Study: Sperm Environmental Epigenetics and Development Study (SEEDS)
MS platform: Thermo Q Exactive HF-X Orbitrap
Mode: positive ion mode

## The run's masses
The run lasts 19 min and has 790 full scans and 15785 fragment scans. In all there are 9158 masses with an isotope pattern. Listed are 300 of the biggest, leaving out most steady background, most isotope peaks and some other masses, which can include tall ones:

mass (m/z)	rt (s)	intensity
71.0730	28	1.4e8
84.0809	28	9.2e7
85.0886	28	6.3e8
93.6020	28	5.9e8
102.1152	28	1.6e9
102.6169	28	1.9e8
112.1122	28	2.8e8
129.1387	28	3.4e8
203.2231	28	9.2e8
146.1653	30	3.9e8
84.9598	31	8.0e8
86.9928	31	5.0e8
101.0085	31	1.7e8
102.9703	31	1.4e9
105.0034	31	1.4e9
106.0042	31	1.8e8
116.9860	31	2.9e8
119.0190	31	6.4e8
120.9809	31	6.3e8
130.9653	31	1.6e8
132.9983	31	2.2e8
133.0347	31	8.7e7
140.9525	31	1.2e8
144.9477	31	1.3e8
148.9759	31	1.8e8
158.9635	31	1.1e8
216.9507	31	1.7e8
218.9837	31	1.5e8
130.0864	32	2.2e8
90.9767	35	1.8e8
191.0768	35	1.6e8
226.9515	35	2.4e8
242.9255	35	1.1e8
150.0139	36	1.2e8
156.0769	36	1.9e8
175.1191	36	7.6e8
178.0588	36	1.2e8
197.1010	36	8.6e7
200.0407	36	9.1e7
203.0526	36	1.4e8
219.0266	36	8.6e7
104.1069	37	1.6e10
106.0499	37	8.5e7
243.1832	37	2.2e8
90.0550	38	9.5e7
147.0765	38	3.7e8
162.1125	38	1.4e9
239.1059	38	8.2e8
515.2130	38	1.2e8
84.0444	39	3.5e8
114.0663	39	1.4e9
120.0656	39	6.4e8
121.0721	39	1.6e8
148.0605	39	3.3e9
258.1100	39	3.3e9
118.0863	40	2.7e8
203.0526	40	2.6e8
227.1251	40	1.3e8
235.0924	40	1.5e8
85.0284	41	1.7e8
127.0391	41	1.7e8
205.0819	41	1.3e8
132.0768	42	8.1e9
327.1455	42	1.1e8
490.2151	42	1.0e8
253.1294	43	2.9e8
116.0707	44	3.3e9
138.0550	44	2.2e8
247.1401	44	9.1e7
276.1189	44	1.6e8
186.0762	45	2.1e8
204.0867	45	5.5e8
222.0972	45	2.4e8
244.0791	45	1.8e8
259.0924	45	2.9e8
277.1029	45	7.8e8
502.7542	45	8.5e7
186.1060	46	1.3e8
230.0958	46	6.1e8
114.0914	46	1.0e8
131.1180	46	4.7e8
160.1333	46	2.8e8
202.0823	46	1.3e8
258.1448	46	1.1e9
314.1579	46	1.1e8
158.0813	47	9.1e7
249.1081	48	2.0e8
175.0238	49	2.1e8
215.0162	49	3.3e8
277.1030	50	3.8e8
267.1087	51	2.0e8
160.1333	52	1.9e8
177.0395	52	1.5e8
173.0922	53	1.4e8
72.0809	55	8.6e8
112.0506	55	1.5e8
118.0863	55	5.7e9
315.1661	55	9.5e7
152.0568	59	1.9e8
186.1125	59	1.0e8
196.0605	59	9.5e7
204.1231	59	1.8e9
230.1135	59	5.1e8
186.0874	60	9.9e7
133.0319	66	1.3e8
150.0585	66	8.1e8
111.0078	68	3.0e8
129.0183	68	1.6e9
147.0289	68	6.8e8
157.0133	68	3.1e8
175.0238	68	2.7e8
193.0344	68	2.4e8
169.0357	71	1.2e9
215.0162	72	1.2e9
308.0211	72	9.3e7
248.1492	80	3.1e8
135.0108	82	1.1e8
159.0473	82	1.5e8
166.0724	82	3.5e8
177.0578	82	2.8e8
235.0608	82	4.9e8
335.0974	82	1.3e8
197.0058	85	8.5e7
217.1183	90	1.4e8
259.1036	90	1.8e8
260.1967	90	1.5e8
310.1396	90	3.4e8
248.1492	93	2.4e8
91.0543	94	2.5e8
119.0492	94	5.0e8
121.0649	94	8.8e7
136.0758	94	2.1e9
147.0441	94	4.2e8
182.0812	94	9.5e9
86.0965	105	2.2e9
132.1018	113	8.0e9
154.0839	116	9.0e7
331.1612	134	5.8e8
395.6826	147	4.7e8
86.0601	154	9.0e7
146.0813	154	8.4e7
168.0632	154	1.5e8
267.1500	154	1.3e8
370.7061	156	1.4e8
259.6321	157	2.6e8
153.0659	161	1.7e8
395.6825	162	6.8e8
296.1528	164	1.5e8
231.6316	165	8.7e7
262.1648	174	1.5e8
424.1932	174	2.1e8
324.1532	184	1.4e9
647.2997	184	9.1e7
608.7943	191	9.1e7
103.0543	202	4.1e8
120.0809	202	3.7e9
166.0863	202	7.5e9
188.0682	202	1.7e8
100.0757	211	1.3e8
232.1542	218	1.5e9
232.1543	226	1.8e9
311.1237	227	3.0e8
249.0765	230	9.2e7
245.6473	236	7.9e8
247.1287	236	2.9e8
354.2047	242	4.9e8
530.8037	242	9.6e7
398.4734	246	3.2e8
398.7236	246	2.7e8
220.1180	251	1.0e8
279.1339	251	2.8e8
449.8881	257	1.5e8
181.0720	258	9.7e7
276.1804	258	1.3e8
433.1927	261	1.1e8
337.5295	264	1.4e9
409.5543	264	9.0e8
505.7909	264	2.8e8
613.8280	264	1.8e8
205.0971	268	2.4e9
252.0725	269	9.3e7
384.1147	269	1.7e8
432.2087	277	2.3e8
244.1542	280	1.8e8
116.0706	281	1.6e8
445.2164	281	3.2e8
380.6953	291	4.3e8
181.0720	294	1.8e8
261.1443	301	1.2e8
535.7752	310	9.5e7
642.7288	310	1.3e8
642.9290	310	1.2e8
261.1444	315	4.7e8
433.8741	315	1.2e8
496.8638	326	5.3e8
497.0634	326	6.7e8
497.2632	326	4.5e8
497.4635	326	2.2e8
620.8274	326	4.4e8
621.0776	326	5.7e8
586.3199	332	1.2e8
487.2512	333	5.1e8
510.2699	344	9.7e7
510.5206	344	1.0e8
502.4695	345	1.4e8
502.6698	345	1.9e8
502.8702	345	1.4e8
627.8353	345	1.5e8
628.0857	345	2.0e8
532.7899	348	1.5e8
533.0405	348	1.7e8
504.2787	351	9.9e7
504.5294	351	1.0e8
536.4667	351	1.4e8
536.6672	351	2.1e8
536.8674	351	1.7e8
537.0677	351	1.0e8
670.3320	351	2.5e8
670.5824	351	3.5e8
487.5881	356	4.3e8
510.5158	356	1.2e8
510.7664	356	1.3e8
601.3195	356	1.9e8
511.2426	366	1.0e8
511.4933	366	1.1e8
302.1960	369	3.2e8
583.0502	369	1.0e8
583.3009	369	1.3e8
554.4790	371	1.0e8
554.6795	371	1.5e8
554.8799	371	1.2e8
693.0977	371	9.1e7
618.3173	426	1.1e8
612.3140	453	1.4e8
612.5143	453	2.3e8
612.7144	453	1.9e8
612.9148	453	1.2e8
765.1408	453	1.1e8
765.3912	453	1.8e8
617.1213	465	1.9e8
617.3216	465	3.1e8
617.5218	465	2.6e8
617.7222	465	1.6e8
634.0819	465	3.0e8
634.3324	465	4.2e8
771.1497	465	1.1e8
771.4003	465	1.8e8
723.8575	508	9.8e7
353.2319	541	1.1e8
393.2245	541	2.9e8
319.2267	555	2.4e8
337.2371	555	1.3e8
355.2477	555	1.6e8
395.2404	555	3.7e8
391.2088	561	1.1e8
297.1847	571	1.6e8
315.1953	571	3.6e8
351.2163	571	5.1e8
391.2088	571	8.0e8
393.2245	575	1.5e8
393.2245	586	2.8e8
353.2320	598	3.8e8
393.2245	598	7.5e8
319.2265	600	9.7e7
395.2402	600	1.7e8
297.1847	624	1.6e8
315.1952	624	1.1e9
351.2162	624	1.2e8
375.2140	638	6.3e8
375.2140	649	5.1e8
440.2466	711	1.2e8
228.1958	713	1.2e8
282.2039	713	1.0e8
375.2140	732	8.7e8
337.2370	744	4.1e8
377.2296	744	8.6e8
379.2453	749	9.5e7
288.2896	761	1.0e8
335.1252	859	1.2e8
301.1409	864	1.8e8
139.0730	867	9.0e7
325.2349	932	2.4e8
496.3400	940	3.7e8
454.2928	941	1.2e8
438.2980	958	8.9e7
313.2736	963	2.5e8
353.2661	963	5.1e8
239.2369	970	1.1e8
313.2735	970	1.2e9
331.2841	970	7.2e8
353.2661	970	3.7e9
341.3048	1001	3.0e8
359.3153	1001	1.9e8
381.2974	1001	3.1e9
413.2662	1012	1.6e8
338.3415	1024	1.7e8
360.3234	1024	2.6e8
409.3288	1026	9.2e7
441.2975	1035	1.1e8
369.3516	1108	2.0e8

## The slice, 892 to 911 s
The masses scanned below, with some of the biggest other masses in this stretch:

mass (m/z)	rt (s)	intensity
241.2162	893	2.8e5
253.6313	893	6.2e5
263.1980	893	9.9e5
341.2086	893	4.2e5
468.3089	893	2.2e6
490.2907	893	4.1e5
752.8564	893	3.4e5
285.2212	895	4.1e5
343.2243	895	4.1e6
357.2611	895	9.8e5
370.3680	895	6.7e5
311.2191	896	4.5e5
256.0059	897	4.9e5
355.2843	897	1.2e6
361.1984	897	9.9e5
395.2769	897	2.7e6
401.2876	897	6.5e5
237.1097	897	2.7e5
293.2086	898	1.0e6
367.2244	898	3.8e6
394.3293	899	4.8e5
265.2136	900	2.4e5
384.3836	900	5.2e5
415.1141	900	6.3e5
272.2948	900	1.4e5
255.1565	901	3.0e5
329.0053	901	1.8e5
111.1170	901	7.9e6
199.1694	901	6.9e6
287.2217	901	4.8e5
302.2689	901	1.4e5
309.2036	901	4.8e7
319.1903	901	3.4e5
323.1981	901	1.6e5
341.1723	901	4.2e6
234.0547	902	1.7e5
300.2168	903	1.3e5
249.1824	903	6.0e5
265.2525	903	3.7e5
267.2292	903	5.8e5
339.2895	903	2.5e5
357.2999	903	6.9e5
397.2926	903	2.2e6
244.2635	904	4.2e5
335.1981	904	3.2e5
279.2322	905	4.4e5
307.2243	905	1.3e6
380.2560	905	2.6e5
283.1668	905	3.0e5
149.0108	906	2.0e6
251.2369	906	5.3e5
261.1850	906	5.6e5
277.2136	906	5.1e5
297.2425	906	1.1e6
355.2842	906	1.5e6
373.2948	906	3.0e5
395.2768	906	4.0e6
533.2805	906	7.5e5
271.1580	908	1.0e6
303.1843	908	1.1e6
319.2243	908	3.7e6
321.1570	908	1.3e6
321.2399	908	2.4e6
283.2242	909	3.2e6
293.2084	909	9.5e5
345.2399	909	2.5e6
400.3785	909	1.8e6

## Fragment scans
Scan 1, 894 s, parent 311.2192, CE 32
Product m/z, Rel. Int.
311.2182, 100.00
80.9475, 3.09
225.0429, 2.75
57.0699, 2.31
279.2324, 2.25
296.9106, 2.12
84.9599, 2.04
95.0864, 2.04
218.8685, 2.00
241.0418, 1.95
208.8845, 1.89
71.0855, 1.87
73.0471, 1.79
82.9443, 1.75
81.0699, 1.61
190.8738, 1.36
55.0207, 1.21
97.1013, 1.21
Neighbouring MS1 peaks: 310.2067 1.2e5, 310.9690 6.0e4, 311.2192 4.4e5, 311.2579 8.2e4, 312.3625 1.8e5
Best ion formula, uncertain: C16H32NaO4+. A better scan would help confirm this.

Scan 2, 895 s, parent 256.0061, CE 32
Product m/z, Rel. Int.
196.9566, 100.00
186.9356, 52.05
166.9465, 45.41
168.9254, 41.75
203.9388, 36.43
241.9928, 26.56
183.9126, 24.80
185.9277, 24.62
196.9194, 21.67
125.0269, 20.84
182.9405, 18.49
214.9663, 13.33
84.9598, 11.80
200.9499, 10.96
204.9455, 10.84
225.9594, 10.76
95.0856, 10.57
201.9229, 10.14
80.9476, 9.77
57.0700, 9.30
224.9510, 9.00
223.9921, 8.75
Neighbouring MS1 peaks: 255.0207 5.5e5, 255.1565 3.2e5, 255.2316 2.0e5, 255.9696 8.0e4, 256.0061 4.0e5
Likely inorganic or metal-containing ion. Confidence 0.80.

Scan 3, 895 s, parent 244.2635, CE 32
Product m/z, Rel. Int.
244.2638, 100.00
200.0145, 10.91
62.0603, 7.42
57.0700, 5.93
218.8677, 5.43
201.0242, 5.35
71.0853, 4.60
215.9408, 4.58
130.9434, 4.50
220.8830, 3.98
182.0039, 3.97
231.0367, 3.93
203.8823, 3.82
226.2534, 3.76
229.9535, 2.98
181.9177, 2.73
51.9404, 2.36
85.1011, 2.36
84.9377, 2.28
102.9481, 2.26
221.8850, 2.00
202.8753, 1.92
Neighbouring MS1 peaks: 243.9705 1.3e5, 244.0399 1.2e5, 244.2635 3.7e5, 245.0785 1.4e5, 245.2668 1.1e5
C15H34NO+; most likely C15H33NO as [M+H]+. No structure assigned.

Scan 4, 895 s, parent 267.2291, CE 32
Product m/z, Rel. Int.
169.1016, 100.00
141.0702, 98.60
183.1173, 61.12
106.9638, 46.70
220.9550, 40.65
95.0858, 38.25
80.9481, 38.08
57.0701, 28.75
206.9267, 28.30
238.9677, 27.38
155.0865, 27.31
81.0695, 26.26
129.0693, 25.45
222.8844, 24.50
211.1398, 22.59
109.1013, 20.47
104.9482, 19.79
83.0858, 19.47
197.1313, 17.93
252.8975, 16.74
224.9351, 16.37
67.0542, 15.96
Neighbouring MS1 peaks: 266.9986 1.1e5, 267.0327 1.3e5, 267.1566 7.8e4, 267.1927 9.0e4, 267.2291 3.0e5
Fragments with one fitting formula: 67.0542 C5H7+, 57.0701 C4H9+. No confident formula. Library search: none. The spectrum may be mixed.

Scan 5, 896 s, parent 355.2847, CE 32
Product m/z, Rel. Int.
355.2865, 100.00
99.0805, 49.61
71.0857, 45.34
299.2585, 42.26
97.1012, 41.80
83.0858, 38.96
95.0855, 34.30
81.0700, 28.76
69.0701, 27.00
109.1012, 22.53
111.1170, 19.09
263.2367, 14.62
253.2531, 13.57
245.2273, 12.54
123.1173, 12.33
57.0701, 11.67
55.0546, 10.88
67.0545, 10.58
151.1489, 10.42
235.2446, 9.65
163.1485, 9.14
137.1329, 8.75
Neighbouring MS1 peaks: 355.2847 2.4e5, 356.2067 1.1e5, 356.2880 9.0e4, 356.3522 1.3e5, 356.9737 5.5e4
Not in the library, but it fragments like MG 18:3 offset by +2.0157 = +H2. Formula C21H38O4, [M+H]+. The scaffold is a hypothesis.
Peak formulas, by exact mass:
- m/z 55.0546 C4H7+
- m/z 57.0701 C4H9+
- m/z 67.0545 C5H7+
- m/z 69.0701 C5H9+
- m/z 71.0857 C5H11+
- m/z 81.0700 C6H9+
- m/z 83.0858 C6H11+
- m/z 95.0855 C7H11+
- m/z 97.1012 C7H13+
- m/z 99.0805 C6H11O+
- m/z 109.1012 C8H13+
- m/z 111.1170 C8H15+
- m/z 123.1173 C9H15+
- m/z 137.1329 C10H17+
- m/z 151.1489 C11H19+
- m/z 163.1485 C12H19+ (C9H20O4 lost)
- m/z 245.2273 C18H29+
- m/z 263.2367 C18H31O+ (C3H8O3 lost)
- m/z 355.2865 precursor

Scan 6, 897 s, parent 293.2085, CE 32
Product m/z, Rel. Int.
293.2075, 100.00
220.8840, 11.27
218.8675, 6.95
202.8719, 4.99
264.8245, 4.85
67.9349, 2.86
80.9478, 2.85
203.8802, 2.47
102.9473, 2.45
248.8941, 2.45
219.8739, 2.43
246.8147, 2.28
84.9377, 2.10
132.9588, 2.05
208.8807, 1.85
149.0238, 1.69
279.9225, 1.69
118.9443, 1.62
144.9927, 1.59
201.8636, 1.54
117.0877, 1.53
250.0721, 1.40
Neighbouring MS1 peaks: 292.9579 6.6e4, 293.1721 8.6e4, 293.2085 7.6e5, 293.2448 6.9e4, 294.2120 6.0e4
Likely inorganic or metal-containing ion. Confidence 0.80.

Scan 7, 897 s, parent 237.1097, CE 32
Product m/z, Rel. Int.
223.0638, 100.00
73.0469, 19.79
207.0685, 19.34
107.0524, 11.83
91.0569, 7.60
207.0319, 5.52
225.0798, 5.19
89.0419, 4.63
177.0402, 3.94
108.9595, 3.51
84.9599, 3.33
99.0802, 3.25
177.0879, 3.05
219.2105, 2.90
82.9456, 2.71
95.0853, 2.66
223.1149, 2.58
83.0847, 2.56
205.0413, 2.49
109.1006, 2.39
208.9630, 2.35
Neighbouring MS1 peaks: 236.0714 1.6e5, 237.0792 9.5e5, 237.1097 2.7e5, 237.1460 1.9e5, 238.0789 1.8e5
Likely siloxane background ion. Confidence 0.95. The spectrum may be mixed.

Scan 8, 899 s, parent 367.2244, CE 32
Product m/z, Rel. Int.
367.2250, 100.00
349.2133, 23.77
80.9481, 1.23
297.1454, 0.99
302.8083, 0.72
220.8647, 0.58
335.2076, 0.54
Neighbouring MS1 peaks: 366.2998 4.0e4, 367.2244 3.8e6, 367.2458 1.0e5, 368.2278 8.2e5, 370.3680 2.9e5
Best ion formula, uncertain: C22H32NaO3+. Confidence 0.65.
Peak formulas, by exact mass:
- m/z 297.1454 C17H22NaO3+ (C5H10 lost)
- m/z 349.2133 C22H30NaO2+ (H2O lost)
- m/z 367.2250 precursor
Ranked candidates for C22H32O3 [M+Na]+:
- anacardic acid diene, CCCC=CCC=CCCCCCCCc1cccc(O)c1C(=O)O: 18%
- C=C(C)C1CCC(C)=CC1c1c(O)cc(CCCCC)c(CO)c1O: 3%
- other: 79%

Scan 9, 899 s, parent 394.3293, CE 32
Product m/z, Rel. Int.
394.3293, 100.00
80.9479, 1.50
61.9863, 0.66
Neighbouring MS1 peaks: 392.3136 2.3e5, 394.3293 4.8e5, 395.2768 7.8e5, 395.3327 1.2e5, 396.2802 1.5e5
The ion is C22H45NNaO3+. This ion alone may not settle the call.

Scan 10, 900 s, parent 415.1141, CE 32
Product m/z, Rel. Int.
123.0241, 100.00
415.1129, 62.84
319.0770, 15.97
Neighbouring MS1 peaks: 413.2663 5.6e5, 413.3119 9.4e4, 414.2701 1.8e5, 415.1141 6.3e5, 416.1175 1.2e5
C26H17F2O3+; most likely C26H16F2O3 as [M+H]+. No structure assigned. Confidence 0.84.
Peak formulas, by exact mass:
- m/z 123.0241 C7H4FO+
- m/z 319.0770 C20H12FO3+ (C6H5F lost)
- m/z 415.1129 precursor
Ranked candidates for C26H16F2O3 [M+H]+:
- O=C(c1ccc(F)cc1)c1ccc(Oc2ccc(C(=O)c3ccc(F)cc3)cc2)cc1: 46%
- O=C(c1ccc(Oc2ccc(C(=O)c3ccccc3F)cc2)cc1)c1ccccc1F: 7%
- O=C(c1ccc(Oc2ccc(C(=O)c3cccc(F)c3)cc2)cc1)c1cccc(F)c1: 6%
- other: 41%

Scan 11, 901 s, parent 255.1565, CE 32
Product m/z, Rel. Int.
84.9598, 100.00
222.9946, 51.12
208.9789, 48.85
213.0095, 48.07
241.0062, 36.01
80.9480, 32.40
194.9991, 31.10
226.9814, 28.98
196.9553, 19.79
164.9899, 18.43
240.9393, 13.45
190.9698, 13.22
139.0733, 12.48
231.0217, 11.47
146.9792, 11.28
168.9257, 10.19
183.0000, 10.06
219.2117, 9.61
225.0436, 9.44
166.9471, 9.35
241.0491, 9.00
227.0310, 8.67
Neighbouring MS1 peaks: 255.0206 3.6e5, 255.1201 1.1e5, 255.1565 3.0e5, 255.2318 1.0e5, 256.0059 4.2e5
No confident formula. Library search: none. The spectrum may be mixed.

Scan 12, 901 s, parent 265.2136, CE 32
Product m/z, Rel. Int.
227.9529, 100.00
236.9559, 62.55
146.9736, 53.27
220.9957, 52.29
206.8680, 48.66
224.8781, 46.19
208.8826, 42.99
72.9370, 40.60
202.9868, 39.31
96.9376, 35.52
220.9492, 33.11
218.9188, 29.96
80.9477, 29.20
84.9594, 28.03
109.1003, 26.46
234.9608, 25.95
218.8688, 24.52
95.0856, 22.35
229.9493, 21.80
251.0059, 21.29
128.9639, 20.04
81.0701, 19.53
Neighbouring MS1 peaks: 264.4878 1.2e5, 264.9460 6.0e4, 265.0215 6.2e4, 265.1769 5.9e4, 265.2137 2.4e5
No confident formula. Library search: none. The spectrum may be mixed.

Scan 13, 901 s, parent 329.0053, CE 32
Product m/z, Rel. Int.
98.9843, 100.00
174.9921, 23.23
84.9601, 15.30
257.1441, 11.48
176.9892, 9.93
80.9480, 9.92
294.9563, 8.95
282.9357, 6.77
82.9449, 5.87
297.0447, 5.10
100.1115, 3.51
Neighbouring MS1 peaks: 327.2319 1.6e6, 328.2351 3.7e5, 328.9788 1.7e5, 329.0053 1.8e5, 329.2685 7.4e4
Likely inorganic or metal-containing ion. A better scan would help confirm this. Confidence 0.78. The spectrum may be mixed.

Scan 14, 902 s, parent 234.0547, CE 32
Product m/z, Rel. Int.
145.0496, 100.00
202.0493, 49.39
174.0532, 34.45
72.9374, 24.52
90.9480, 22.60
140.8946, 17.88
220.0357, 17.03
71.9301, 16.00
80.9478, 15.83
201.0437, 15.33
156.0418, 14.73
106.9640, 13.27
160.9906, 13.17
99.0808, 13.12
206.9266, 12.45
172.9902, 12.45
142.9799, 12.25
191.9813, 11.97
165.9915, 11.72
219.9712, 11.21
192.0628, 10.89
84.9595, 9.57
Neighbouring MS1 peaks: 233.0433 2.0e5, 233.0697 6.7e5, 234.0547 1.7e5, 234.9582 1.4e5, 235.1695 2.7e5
Precursor loses C5H8 to 165.9915. Fragments with one fitting formula: 145.0496 C6H9O4+, 99.0808 C6H11O+. No confident formula. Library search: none.

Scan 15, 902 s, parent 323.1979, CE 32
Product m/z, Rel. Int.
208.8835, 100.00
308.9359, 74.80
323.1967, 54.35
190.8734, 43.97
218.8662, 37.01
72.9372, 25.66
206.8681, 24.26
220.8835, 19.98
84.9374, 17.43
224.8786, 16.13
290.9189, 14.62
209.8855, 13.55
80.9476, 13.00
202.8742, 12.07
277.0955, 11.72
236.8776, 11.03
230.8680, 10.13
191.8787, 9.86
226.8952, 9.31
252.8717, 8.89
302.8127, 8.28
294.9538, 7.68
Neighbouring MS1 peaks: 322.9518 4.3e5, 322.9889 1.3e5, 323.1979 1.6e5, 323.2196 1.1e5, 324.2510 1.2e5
Best ion formula, uncertain: C17H32KO3+. This ion alone may not settle the call. Some main peaks are unassigned, so the spectrum may be mixed. The spectrum may be mixed.

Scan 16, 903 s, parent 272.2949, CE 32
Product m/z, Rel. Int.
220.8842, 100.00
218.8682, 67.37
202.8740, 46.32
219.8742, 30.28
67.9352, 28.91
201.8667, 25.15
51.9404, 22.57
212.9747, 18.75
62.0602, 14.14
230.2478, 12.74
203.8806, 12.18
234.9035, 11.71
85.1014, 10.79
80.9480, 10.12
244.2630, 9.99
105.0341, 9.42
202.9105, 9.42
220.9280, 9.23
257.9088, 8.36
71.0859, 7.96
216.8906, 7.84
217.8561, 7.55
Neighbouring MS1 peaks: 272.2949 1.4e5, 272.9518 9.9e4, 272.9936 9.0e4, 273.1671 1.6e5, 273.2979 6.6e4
Likely inorganic or metal-containing ion. A better scan would help confirm this. Confidence 0.78. The spectrum may be mixed.

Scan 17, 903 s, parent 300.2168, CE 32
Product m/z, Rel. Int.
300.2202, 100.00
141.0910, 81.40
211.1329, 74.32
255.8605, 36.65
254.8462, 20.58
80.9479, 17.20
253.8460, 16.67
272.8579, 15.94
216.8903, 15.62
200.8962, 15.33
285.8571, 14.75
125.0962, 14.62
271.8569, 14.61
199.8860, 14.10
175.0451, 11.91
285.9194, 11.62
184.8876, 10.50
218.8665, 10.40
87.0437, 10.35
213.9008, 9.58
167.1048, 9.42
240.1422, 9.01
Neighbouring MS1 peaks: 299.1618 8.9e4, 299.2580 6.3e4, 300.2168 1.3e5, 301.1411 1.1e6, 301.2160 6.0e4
Fragments with one fitting formula: 141.0910 C8H13O2+, 125.0962 C8H13O+, 87.0437 C4H7O2+. No confident formula. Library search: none.

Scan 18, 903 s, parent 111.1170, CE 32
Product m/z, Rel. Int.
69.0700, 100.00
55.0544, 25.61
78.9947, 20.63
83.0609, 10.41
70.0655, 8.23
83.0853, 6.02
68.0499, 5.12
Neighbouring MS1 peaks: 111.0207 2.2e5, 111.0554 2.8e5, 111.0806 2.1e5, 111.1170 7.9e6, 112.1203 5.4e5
The ion is C8H15+. Confidence 1.00.
Peak formulas, by exact mass:
- m/z 55.0544 C4H7+ (C4H8 lost)
- m/z 69.0700 C5H9+ (C3H6 lost)
- m/z 83.0853 C6H11+ (C2H4 lost)
Ranked candidates for C8H16O [M+H-H2O]+:
- Octanal, CCCCCCCC=O: 7%
- 1-Octen-3-ol, C=CC(O)CCCCC: 6%
- 2-Octen-4-ol, CC=CC(O)CCCC: 5%
- 3-Octen-2-ol, CCCCC=CC(C)O: 4%
- other: 78%

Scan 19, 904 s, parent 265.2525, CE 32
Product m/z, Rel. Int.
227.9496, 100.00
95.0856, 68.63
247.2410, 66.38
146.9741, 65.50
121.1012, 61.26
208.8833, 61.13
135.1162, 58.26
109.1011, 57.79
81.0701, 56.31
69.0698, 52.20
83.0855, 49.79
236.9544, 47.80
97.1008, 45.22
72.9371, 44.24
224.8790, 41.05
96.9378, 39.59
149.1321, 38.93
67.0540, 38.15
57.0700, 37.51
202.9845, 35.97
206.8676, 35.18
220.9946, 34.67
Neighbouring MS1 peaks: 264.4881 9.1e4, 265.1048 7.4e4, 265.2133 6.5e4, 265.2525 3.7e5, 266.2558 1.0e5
The ion is C18H33O+. The spectrum may be mixed.

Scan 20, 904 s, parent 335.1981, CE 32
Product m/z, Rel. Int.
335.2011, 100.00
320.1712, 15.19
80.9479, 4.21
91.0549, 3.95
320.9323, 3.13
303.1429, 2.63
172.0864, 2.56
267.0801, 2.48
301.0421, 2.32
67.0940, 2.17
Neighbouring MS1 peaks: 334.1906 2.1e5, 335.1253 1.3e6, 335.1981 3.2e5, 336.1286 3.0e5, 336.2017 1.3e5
The ion is C21H28NaO2+. A better scan would help confirm this. The spectrum may be mixed.

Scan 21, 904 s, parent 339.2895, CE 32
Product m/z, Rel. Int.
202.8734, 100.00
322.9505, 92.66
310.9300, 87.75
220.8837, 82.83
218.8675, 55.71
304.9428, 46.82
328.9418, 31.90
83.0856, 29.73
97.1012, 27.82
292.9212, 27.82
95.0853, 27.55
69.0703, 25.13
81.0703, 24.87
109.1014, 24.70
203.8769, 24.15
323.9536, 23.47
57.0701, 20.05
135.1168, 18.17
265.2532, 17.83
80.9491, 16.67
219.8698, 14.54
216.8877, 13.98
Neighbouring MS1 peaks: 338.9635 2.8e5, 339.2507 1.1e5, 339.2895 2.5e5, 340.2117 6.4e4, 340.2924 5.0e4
Best ion formula, uncertain: C21H39O3+. Some main peaks are unassigned, so the spectrum may be mixed. The spectrum may be mixed.

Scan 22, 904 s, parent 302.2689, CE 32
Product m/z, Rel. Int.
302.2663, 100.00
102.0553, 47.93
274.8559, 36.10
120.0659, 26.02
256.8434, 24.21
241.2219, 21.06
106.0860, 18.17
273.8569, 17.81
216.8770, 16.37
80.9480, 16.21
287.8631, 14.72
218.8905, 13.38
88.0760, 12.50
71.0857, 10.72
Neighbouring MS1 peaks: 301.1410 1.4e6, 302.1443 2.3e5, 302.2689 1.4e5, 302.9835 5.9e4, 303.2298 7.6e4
Fragments with one fitting formula: 120.0659 C4H10NO3+, 106.0860 C4H12NO2+, 102.0553 C4H8NO2+, 88.0760 C4H10NO+, 71.0857 C5H11+. No confident formula. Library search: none. The spectrum may be mixed.

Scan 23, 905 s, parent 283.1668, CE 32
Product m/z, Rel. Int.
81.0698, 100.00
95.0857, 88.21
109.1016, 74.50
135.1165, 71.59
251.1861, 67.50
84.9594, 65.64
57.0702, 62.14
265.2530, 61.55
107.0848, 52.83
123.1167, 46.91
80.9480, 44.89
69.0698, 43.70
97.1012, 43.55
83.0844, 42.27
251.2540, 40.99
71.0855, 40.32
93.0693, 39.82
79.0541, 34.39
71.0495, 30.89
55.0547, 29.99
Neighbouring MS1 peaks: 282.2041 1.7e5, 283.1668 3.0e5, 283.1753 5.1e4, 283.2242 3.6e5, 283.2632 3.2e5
The ion is C17H24NaO2+. This ion alone may not settle the call. Confidence 0.97.
Peak formulas, by exact mass:
- m/z 55.0547 C4H7+
- m/z 57.0702 C4H9+
- m/z 69.0698 C5H9+
- m/z 71.0495 C4H7O+
- m/z 71.0855 C5H11+
- m/z 79.0541 C6H7+
- m/z 81.0698 C6H9+
- m/z 93.0693 C7H9+ (C10H15NaO2 lost)
- m/z 95.0857 C7H11+ (C10H13NaO2 lost)
- m/z 97.1012 C7H13+ (C10H11NaO2 lost)
- m/z 107.0848 C8H11+ (C9H13NaO2 lost)
- m/z 109.1016 C8H13+ (C9H11NaO2 lost)
- m/z 123.1167 C9H15+ (C8H9NaO2 lost)
- m/z 135.1165 C10H15+ (C7H9NaO2 lost)

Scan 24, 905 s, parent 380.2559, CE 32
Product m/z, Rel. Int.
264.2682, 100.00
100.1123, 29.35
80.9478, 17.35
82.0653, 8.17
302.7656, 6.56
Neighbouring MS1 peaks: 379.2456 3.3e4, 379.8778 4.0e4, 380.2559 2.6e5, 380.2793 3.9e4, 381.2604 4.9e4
Probably SPBP 18:1;O2, C18H38NO5P, as [M+H]+.

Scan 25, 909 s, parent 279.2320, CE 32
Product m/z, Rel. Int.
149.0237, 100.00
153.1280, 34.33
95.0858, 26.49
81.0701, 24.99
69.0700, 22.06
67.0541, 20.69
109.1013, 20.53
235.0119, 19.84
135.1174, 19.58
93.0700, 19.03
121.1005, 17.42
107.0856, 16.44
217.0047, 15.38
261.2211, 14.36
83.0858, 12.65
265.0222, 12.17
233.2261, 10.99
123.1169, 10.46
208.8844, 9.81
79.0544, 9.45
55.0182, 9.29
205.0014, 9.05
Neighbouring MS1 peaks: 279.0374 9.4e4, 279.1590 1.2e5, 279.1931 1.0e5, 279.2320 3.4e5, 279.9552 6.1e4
Fragments with one fitting formula: 153.1280 C10H17O+, 135.1174 C10H15+, 123.1169 C9H15+, 109.1013 C8H13+, 107.0856 C8H11+, 95.0858 C7H11+, 93.0700 C7H9+, 83.0858 C6H11+, 81.0701 C6H9+, 79.0544 C6H7+, 69.0700 C5H9+, 67.0541 C5H7+, 55.0182 C3H3O+. No confident formula. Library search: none. The spectrum may be mixed.

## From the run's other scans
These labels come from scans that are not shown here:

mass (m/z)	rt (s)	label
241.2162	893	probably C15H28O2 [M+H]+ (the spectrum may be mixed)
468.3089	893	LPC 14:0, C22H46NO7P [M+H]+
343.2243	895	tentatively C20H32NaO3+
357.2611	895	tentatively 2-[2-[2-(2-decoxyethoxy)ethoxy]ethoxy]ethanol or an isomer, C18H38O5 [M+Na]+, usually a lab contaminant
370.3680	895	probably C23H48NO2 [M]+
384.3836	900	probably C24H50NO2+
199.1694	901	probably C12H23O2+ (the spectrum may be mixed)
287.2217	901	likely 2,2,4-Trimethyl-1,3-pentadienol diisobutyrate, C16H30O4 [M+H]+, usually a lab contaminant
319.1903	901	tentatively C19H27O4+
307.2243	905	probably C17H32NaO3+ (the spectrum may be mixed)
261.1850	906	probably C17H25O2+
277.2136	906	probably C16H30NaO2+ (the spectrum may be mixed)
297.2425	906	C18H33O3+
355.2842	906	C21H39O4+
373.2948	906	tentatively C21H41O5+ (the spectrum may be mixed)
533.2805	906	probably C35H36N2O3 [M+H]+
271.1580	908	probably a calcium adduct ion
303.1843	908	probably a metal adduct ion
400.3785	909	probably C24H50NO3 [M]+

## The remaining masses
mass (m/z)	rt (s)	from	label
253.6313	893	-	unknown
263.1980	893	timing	probably [M+Na]+ of the molecule that gives 241.2162 (C15H28O2)
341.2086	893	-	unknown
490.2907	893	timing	probably [M+Na]+ of the molecule that gives 468.3089 (LPC 14:0)
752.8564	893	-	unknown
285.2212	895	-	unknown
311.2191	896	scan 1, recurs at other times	tentatively C16H32NaO4+ (perhaps background, or a peak's tail)
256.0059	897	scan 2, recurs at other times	probably an inorganic or metal-containing ion (perhaps background, or a peak's tail)
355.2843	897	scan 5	probably C21H38O4 [M+H]+
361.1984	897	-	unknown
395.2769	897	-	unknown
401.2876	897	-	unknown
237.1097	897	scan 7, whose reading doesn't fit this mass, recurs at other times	unknown (perhaps background, or a peak's tail)
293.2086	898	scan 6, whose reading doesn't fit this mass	unknown
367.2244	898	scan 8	tentatively C22H32NaO3+
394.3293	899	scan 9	probably C22H45NNaO3+
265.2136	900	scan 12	unknown
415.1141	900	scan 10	probably C26H16F2O3 [M+H]+
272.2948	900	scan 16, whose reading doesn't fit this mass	unknown
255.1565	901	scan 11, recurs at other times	unknown (perhaps background, or a peak's tail)
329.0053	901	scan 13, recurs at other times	probably an inorganic or metal-containing ion (perhaps background, or a peak's tail)
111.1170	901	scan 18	C8H15+
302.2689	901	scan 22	unknown
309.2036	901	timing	probably [M+Na]+ of the molecule that gives 287.2217 (C16H30O4), usually a lab contaminant
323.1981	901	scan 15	tentatively C17H32KO3+ (the spectrum may be mixed)
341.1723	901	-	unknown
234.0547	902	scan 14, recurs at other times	unknown (perhaps background, or a peak's tail)
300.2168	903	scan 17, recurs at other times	unknown (perhaps background, or a peak's tail)
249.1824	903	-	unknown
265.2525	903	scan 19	probably C18H33O+ (the spectrum may be mixed)
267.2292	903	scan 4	unknown
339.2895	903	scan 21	tentatively C21H39O3+ (the spectrum may be mixed)
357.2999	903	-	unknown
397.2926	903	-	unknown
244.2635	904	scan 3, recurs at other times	probably C15H33NO [M+H]+ (perhaps background, or a peak's tail)
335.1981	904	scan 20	probably C21H28NaO2+ (the spectrum may be mixed)
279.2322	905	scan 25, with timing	probably [M+H-H2O]+ of the molecule that gives 297.2425 (C18H32O3)
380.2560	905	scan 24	likely SPBP 18:1;O2, C18H38NO5P [M+H]+
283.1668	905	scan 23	probably C17H24NaO2+
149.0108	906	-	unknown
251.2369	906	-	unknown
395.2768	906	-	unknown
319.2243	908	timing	probably [M+Na]+ of the molecule that gives 297.2425 (C18H32O3)
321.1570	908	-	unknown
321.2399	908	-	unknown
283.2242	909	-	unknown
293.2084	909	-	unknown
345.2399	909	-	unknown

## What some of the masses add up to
- At 893 s, 2 masses probably come from one molecule, LPC 14:0 (C22H46NO7P): 468.3089 [M+H]+ and 490.2907 [M+Na]+.
- At 893 s, 2 masses probably come from one molecule, C15H28O2: 241.2162 [M+H]+ and 263.1980 [M+Na]+.
- At 901 s, 2 masses probably come from one molecule, likely 2,2,4-Trimethyl-1,3-pentadienol diisobutyrate (C16H30O4), usually a lab contaminant: 287.2217 [M+H]+ and 309.2036 [M+Na]+.
- At 906 s, 3 masses probably come from one molecule, C18H32O3: 297.2425 [M+H]+, 319.2243 [M+Na]+ and 279.2322 [M+H-H2O]+.